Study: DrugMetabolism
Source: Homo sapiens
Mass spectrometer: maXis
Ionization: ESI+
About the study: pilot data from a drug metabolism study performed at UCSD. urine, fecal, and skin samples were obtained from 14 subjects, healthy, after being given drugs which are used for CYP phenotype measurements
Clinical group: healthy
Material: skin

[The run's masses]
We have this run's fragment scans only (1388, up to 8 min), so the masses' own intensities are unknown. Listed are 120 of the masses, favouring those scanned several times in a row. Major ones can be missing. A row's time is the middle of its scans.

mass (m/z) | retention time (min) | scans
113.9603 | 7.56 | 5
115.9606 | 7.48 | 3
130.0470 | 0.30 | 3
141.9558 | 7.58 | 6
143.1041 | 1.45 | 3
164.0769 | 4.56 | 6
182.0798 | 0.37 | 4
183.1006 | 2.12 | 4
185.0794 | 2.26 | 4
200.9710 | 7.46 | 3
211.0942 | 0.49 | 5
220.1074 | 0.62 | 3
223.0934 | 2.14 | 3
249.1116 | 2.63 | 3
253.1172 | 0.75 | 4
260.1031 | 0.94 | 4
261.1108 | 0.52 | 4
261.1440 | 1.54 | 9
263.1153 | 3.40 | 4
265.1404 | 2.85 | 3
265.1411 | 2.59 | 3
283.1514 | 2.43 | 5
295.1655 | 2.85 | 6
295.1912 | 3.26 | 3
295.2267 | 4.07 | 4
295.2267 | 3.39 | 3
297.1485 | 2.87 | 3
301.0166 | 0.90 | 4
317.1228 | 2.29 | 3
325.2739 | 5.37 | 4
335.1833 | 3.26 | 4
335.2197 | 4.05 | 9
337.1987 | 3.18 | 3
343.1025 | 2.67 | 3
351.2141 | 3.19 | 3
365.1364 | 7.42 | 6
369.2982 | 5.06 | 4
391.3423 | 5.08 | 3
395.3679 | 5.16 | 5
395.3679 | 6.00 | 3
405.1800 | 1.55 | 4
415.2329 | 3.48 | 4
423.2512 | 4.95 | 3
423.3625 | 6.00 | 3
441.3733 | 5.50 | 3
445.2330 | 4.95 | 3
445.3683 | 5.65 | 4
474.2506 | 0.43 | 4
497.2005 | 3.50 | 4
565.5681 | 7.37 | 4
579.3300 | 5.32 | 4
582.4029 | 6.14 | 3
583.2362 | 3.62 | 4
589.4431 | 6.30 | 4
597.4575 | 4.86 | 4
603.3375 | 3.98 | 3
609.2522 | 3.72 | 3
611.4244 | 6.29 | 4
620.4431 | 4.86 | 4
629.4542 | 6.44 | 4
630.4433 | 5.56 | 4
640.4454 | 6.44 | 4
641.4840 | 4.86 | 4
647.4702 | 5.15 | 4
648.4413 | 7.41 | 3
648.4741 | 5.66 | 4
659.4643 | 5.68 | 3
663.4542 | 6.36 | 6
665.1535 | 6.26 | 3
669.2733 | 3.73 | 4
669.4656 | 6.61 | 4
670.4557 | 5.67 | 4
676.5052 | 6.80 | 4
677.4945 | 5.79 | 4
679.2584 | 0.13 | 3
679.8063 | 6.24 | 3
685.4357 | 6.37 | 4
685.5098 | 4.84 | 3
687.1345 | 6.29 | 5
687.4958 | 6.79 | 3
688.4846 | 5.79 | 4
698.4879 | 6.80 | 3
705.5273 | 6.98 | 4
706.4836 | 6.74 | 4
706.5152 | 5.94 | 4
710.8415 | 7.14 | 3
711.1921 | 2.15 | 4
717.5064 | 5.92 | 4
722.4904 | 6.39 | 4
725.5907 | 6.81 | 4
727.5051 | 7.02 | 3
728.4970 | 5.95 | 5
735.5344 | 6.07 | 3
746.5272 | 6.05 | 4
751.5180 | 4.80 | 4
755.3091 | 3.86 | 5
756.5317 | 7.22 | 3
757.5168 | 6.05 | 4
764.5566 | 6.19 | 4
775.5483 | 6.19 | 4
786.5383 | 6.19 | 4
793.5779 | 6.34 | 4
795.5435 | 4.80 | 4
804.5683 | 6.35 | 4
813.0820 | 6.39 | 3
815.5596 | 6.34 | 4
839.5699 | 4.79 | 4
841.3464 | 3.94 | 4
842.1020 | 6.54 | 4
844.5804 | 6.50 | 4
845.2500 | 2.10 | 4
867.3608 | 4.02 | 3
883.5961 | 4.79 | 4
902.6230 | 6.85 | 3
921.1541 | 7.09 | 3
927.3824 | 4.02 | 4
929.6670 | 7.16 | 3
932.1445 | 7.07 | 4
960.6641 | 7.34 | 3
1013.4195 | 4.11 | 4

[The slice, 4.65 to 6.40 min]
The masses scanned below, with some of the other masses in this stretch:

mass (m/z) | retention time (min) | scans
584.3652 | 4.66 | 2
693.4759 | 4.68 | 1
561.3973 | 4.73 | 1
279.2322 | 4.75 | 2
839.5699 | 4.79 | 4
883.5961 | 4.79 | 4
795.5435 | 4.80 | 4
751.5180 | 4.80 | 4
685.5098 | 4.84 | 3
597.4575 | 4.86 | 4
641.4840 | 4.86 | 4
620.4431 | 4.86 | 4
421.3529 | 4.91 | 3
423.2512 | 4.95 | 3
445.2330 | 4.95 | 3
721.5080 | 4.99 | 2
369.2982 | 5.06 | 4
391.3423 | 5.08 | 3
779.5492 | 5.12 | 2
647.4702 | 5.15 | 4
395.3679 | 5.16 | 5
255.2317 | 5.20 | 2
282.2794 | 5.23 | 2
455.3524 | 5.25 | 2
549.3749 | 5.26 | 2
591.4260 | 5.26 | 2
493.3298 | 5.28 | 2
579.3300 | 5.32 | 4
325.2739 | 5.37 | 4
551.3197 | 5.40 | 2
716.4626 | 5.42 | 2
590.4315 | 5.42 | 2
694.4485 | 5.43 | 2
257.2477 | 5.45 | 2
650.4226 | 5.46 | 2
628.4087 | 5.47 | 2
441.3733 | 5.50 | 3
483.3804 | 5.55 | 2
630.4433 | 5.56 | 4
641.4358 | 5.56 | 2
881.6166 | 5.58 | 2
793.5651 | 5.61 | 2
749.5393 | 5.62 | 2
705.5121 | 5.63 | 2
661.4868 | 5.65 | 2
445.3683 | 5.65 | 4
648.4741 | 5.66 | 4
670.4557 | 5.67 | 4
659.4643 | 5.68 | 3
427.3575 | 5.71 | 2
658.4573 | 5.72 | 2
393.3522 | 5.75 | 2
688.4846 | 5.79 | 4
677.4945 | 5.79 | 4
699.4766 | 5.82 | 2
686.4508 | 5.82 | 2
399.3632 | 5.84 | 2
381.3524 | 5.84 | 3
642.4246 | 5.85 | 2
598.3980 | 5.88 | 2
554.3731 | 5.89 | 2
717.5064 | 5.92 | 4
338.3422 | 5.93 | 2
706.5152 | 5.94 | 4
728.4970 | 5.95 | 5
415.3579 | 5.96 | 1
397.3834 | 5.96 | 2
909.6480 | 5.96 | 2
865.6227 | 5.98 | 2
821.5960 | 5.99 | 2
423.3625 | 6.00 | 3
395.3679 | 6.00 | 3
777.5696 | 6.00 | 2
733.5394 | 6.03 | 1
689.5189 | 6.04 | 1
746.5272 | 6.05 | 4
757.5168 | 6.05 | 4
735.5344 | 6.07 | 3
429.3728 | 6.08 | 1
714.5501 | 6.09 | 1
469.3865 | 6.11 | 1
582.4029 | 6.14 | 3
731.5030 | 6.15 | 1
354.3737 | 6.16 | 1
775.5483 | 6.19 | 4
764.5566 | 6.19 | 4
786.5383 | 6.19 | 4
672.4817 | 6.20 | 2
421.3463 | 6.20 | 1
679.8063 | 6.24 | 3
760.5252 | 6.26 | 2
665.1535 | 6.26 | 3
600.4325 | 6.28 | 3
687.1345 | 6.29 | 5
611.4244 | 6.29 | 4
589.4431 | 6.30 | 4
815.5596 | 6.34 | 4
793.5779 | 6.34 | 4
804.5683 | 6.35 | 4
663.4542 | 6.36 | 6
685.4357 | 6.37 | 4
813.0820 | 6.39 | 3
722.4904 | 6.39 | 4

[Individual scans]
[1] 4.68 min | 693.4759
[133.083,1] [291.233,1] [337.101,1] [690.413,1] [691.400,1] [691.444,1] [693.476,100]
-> Ion formula probably C34H70NaO12+. A better scan would help confirm this.

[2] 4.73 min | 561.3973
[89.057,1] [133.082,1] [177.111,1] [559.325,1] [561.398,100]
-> Ion formula probably C28H58NaO9+. A better scan would help confirm this.

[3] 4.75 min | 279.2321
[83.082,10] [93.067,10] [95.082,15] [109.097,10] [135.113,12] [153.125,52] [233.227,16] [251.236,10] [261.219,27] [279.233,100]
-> Ion formula C18H31O2+; adduct and structure open. A better scan would help confirm this. (p = 0.98).
Assigned peaks:
153.125 C10H17O+ (loss of C8H14O)
233.227 C17H29+ (loss of CH2O2)
251.236 C17H31O+ (loss of CO)
261.219 C18H29O+ (loss of H2O)
279.233 C18H31O2+ precursor

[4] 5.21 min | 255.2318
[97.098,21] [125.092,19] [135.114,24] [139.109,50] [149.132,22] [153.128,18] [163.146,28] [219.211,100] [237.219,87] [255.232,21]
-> Ion formula C16H31O2+; adduct and structure open. Much of the strong signal is not assigned to this ion.

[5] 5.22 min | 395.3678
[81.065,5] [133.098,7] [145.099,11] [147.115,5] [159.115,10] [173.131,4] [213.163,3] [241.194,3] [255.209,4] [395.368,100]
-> Ion formula probably C29H47+. (p = 0.88).
Assigned peaks:
145.099 C11H13+
147.115 C11H15+
159.115 C12H15+
173.131 C13H17+
213.163 C16H21+ (loss of C13H26)
241.194 C18H25+ (loss of C11H22)
255.209 C19H27+ (loss of C10H20)
395.368 C29H47+ precursor
Ranked candidates:
19% Ikshusterol, CCC(CCC(C)C1CCC2C3C(O)C=C4CC(O)CCC4(C)C3CCC12C)C(C)C as [M+H-2H2O]+
4% Stigmast-4-ene-3,6-diol, CCC(CCC(C)C1CCC2C3CC(O)C4=CC(O)CCC4(C)C3CCC12C)C(C)C as [M+H-2H2O]+
4% CCC(CCC(C)C1CCC2C3C=CC4=CC=CCC4(C)C3CCC12C)C(C)C as [M+H]+
73% not listed

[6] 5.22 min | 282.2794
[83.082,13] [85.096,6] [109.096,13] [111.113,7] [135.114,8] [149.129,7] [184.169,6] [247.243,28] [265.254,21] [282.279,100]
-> Probably FA 18:1 amide, C18H35NO, as [M+H]+.

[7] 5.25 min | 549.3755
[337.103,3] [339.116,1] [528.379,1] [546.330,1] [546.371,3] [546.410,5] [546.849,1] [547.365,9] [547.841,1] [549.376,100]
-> Ion formula probably C32H53O7+. A better scan would help confirm this.

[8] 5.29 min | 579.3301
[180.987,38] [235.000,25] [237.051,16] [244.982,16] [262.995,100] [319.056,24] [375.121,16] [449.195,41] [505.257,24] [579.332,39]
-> Ion formula probably C28H52O10P+. (p = 0.67).
Assigned peaks:
237.051 C8H14O6P+
244.982 C8H6O7P+
449.195 C20H34O9P+ (loss of C8H18O)
505.257 C24H42O9P+ (loss of C4H10O)
579.332 C28H52O10P+ precursor

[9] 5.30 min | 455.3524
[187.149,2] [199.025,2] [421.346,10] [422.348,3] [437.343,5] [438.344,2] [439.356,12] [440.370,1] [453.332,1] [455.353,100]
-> Ion formula C30H47O3+; adduct and structure open.

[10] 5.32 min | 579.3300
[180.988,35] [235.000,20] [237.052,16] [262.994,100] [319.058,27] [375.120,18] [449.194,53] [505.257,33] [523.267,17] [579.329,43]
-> Ion formula probably C28H52O10P+. (p = 0.67).
Assigned peaks:
180.988 C4H6O6P+
449.194 C20H34O9P+ (loss of C8H18O)
505.257 C24H42O9P+ (loss of C4H10O)
523.267 C24H44O10P+ (loss of C4H8)
579.329 C28H52O10P+ precursor

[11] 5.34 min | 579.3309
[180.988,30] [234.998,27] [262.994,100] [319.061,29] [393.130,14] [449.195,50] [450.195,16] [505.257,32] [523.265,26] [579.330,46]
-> Ion formula probably C28H52O10P+. (p = 0.67).
Assigned peaks:
180.988 C4H6O6P+
234.998 C7H8O7P+
393.130 C16H26O9P+ (loss of C12H26O)
449.195 C20H34O9P+ (loss of C8H18O)
505.257 C24H42O9P+ (loss of C4H10O)
523.265 C24H44O10P+ (loss of C4H8)
579.330 C28H52O10P+ precursor

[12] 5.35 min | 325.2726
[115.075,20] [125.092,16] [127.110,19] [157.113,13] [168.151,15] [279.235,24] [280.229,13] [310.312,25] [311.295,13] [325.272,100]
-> Ion formula C20H37O3+; adduct and structure open. A better scan would help confirm this.

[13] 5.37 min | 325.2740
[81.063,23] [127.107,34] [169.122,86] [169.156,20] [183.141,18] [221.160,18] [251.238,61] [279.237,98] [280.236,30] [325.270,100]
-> Ion formula probably C20H37O3+. A better scan would help confirm this.

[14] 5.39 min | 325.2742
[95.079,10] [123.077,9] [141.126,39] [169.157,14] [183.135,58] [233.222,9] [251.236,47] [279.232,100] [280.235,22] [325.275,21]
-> Ion C20H37O3+, likely [M+H]+ of C20H36O3; structure open. (p = 0.88).
Assigned peaks:
141.126 C9H17O+ (loss of C11H20O2)
169.157 C11H21O+ (loss of C9H16O2)
251.236 C17H31O+ (loss of C3H6O2)
279.232 C18H31O2+ (loss of C2H6O)
325.275 C20H37O3+ precursor

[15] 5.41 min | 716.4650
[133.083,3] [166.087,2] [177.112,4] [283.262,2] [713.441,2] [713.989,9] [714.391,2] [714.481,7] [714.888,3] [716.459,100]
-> Ion formula probably C34H70NO12S+. A better scan would help confirm this.

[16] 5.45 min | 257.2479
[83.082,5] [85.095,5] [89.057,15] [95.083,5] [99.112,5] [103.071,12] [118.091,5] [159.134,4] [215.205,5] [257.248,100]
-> Ion formula probably C16H33O2+.

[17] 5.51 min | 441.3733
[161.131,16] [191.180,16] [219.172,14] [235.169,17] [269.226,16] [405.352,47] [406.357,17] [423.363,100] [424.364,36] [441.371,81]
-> Ion formula C30H49O2+; adduct and structure open. A better scan would help confirm this. (p = 0.97).
Assigned peaks:
161.131 C12H17+
191.180 C14H23+
219.172 C15H23O+
235.169 C15H23O2+
269.226 C20H29+ (loss of C10H20O2)
405.352 C30H45+ (loss of 2 H2O)
423.363 C30H47O+ (loss of H2O)
441.371 C30H49O2+ precursor

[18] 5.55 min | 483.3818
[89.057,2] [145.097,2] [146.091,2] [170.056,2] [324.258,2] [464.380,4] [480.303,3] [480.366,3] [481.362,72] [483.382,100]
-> Ion formula probably C30H52NaO3+. A better scan would help confirm this.

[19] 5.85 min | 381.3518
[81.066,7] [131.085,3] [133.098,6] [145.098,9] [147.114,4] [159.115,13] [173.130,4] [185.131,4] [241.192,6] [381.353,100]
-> Ion formula probably C28H45+.

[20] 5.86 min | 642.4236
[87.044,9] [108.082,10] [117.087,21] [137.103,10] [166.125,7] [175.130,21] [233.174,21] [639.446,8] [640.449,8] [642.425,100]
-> By mass alone: 87.044 C4H7O2+.

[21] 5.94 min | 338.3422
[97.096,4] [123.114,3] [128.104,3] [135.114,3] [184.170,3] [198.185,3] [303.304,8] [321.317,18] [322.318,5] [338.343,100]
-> Probably FA 22:1 amide, C22H43NO, as [M+H]+. A better scan would help confirm this. (p = 0.77).
Assigned peaks:
184.170 C11H22NO+ (loss of C11H22)
198.185 C12H24NO+ (loss of C10H20)
303.304 C22H39+ (loss of H2O + NH3)
321.317 C22H41O+ (loss of NH3)
338.343 C22H44NO+ precursor

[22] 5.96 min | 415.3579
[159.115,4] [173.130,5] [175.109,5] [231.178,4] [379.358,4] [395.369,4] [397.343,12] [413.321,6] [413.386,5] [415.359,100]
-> Ion formula probably C28H47O2+.

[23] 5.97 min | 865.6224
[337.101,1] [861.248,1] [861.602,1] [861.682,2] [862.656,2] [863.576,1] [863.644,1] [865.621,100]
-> Ion formula probably C44H90NaO14+. This ion alone may not settle the call.

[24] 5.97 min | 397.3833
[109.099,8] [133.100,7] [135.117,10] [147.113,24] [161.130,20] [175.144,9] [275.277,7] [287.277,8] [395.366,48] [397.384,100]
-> Ion formula probably C29H49+.

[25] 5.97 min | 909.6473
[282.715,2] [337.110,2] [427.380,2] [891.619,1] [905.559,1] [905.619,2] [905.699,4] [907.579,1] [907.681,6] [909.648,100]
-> Ion formula probably C46H94NaO15+. This ion alone may not settle the call.

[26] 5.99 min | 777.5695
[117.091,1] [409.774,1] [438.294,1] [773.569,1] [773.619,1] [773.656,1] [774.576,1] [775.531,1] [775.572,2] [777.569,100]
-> Ion formula probably C40H82NaO12+. This ion alone may not settle the call.

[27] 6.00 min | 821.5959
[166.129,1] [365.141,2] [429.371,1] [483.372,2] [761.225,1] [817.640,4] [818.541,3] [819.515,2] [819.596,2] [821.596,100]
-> Ion formula probably C42H86NaO13+. This ion alone may not settle the call.

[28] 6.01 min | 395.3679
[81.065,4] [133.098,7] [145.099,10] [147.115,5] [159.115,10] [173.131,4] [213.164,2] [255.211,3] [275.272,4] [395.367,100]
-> Ion formula probably C29H47+. (p = 0.88). Class: Steroids and steroid derivatives.
Assigned peaks:
147.115 C11H15+
159.115 C12H15+
173.131 C13H17+
213.164 C16H21+ (loss of C13H26)
255.211 C19H27+ (loss of C10H20)
275.272 C20H35+ (loss of C9H12)
395.367 C29H47+ precursor
Ranked candidates:
19% Ikshusterol, CCC(CCC(C)C1CCC2C3C(O)C=C4CC(O)CCC4(C)C3CCC12C)C(C)C as [M+H-2H2O]+
4% Stigmast-4-ene-3,6-diol, CCC(CCC(C)C1CCC2C3CC(O)C4=CC(O)CCC4(C)C3CCC12C)C(C)C as [M+H-2H2O]+
4% CCC(CCC(C)C1CCC2C3C=CC4=CC=CCC4(C)C3CCC12C)C(C)C as [M+H]+
73% not listed

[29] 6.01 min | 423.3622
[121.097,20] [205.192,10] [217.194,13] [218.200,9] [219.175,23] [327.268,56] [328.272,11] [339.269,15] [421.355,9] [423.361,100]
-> Ion C30H47O+, likely [M+H]+ of C30H46O; structure open. (p = 0.83).
Assigned peaks:
205.192 C15H25+
217.194 C16H25+
219.175 C15H23O+
327.268 C23H35O+ (loss of C7H12)
339.269 C24H35O+ (loss of C6H12)

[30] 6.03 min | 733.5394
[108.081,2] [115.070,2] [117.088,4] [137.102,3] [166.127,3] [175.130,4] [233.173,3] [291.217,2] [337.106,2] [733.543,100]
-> Ion formula probably C38H78NaO11+. This ion alone may not settle the call.

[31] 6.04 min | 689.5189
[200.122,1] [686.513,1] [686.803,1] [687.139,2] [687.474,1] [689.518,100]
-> Ion formula probably C36H74NaO10+. This ion alone may not settle the call.

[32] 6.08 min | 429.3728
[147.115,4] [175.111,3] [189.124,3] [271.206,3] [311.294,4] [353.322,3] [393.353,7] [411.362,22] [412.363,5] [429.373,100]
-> Ion C29H49O2+, likely [M+H]+ of C29H48O2; structure open. (p = 0.76).
Assigned peaks:
147.115 C11H15+
175.111 C12H15O+
271.206 C19H27O+ (loss of C10H22O)
311.294 C20H39O2+ (loss of C9H10)
353.322 C26H41+ (loss of C3H8O2)
393.353 C29H45+ (loss of 2 H2O)
411.362 C29H47O+ (loss of H2O)
429.373 C29H49O2+ precursor
Ranked candidates for C29H48O2 [M+H]+:
12% CCC(CCC(C)C1CCC2C3C(=O)C=C4CC(O)CCC4(C)C3CCC12C)C(C)C
8% CCC(CCC(C)C1CCC2C3C(C=O)=C4CC(O)CCC4(C)C3CCC12C)C(C)C
4% Stigmastane-3,6-dione, CCC(CCC(C)C1CCC2C3CC(=O)C4CC(=O)CCC4(C)C3CCC12C)C(C)C
76% not listed

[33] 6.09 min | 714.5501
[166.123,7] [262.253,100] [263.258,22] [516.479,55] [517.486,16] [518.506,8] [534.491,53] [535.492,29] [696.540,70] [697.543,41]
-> Tentatively the lipid HexCer 34:2;O3 (C40H75NO9, [M+H]+). (p = 0.58).
Assigned peaks:
166.123 C10H16NO+
262.253 C18H32N+
516.479 C34H62NO2+ (loss of C6H14O7)
534.491 C34H64NO3+ (loss of C6H12O6)
696.540 C40H74NO8+ (loss of H2O)

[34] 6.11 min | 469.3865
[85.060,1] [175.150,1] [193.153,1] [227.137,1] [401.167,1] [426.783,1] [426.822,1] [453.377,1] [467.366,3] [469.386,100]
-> Ion formula probably C26H54NaO5+. This ion alone may not settle the call.

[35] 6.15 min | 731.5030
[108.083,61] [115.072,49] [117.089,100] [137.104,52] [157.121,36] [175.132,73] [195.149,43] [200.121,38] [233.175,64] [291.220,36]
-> Ion formula probably C41H73NaO7P+. This ion alone may not settle the call.

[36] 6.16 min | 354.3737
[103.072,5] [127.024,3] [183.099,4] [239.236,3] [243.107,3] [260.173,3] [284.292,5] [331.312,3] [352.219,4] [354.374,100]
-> Ion formula probably C23H48NO+. A better scan would help confirm this.

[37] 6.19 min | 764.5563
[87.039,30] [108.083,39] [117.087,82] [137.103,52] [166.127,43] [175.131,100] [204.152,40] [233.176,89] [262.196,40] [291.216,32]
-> Ion formula probably C42H79NNaO9+. This ion alone may not settle the call.

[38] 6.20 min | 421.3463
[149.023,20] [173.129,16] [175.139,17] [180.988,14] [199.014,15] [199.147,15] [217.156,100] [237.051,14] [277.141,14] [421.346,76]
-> Ion formula probably C30H45O+. A better scan would help confirm this.

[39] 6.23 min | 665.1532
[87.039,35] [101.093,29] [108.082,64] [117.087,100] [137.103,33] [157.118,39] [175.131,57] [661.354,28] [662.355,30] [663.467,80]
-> By mass alone: 108.082 C7H10N+.

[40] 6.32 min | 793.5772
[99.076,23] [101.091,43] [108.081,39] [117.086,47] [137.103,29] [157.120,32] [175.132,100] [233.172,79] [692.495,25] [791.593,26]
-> Ion formula probably C44H83NaO8P+. This ion alone may not settle the call.

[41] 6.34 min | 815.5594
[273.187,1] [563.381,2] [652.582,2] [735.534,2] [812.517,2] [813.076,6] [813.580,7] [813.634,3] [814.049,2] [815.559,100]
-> Ion formula probably C46H81NaO8P+. This ion alone may not settle the call.

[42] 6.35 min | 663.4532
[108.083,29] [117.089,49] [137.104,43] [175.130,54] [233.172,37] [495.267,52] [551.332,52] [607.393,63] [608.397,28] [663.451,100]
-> [M+H]+ of C42H63O4P; a weak lead is Tris(2,4-di-tert-butylphenyl)phosphate, CC(C)(C)c1ccc(OP(=O)(Oc2ccc(C(C)(C)C)cc2C(C)(C)C)Oc2ccc(C(C)(C)C)cc2C(C)(C)C)c(C(C)(C)C)c1 or something close to it.

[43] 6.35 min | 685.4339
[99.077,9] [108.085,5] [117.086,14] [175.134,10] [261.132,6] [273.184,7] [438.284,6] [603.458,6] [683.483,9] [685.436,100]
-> Comes out with scan 42, and together they fit one molecule, C42H63O4P, as [M+H]+ there and [M+Na]+ here. The ion is then C42H63NaO4P+.

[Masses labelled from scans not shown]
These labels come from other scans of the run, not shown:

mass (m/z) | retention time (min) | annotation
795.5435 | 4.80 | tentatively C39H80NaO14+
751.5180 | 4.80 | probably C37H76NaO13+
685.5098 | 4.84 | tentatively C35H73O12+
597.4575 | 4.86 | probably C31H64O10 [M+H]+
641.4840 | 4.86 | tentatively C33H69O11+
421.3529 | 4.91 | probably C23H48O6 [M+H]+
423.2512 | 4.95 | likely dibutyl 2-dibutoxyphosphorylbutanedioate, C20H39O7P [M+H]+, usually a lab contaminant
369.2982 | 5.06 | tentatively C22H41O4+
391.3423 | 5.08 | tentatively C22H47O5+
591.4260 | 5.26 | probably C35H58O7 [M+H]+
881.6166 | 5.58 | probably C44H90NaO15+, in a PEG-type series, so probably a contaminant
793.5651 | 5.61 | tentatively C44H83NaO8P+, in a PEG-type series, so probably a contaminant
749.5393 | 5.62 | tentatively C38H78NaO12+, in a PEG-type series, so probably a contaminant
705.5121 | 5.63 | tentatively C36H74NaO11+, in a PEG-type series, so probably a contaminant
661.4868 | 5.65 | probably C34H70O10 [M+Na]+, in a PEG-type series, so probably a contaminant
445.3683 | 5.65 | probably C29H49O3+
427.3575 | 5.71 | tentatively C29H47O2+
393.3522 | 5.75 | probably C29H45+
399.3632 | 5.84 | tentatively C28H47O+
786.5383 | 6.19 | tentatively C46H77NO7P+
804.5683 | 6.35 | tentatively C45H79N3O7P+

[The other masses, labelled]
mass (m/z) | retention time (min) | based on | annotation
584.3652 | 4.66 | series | likely a PEG-type polymer or detergent, one of a series with steps of C2H4O
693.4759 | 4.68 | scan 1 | tentatively C34H70NaO12+
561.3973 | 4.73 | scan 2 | tentatively C28H58NaO9+
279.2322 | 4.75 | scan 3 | probably C18H31O2+
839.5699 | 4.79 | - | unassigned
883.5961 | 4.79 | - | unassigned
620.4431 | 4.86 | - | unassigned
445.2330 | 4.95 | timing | probably [M+Na]+ of the molecule that gives 423.2512 (likely dibutyl 2-dibutoxyphosphorylbutanedioate), usually a lab contaminant
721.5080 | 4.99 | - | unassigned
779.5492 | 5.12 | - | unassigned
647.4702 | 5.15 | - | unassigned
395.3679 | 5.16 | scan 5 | tentatively C29H47+
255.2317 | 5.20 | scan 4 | probably C16H31O2+ (the spectrum may be mixed)
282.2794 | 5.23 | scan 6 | likely FA 18:1 amide, C18H35NO [M+H]+, usually a lab contaminant
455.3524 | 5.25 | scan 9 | probably C30H47O3+
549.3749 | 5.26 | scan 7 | tentatively C32H53O7+
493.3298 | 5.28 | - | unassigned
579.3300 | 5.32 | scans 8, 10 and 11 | tentatively C28H52O10P+
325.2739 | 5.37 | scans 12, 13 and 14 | probably C20H36O3 [M+H]+
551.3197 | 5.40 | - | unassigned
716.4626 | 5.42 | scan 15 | tentatively C34H70NO12S+, in a PEG-type series, so probably a contaminant
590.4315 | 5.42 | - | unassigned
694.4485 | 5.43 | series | likely a PEG-type polymer or detergent, one of a series with steps of C2H4O
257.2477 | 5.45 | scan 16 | tentatively C16H33O2+
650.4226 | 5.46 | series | likely a PEG-type polymer or detergent, one of a series with steps of C2H4O
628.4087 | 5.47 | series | likely a PEG-type polymer or detergent, one of a series with steps of C2H4O
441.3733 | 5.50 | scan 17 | probably C30H49O2+
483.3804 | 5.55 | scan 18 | tentatively C30H52NaO3+
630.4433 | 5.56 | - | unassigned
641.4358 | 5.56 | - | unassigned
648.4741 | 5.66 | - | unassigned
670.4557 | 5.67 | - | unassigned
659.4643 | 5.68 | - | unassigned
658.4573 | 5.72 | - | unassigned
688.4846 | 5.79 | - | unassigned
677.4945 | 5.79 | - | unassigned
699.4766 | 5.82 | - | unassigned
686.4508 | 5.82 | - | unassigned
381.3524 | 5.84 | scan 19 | tentatively C28H45+
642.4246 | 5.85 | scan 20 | unassigned
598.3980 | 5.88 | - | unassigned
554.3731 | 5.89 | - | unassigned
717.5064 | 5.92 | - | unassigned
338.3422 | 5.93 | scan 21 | likely FA 22:1 amide, C22H43NO [M+H]+, usually a lab contaminant
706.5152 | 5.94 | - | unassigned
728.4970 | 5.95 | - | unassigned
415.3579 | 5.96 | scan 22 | tentatively C28H47O2+
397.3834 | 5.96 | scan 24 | tentatively C29H49+
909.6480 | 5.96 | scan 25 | tentatively C46H94NaO15+
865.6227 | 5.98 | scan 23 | tentatively C44H90NaO14+
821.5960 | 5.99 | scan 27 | tentatively C42H86NaO13+
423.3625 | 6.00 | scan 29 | probably C30H46O [M+H]+
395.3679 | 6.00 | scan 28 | tentatively C29H47+
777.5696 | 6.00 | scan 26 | tentatively C40H82NaO12+
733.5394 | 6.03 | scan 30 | tentatively C38H78NaO11+
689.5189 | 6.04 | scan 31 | tentatively C36H74NaO10+
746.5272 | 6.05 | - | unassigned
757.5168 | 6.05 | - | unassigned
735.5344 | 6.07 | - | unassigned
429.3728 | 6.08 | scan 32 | probably C29H48O2 [M+H]+
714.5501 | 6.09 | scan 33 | tentatively HexCer 34:2;O3, C40H75NO9 [M+H]+
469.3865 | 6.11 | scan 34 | tentatively C26H54NaO5+
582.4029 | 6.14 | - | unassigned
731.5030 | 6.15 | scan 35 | tentatively C41H73NaO7P+
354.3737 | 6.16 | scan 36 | tentatively C23H48NO+
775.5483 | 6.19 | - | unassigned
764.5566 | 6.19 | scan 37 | tentatively C42H79NNaO9+
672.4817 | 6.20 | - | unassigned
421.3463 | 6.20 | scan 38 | tentatively C30H45O+
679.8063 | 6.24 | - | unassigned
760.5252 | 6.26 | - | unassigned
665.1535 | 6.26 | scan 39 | unassigned
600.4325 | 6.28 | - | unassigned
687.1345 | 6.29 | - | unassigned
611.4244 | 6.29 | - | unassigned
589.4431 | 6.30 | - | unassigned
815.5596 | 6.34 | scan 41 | tentatively C46H81NaO8P+
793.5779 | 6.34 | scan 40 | tentatively C44H83NaO8P+
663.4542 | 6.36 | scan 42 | tentatively Tris(2,4-di-tert-butylphenyl)phosphate or an isomer, C42H63O4P [M+H]+, usually a lab contaminant
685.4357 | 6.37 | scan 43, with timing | probably [M+Na]+ of the molecule that gives 663.4542 (tentatively Tris(2,4-di-tert-butylphenyl)phosphate or an isomer), usually a lab contaminant
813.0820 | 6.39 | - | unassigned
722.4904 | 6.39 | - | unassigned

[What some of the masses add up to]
- At 4.95 min, 2 masses probably come from one molecule, likely dibutyl 2-dibutoxyphosphorylbutanedioate (C20H39O7P), usually a lab contaminant: 423.2512 [M+H]+ and 445.2330 [M+Na]+.
- At 6.36 min, 2 masses probably come from one molecule, tentatively Tris(2,4-di-tert-butylphenyl)phosphate or an isomer (C42H63O4P), usually a lab contaminant: 663.4542 [M+H]+ and 685.4357 [M+Na]+.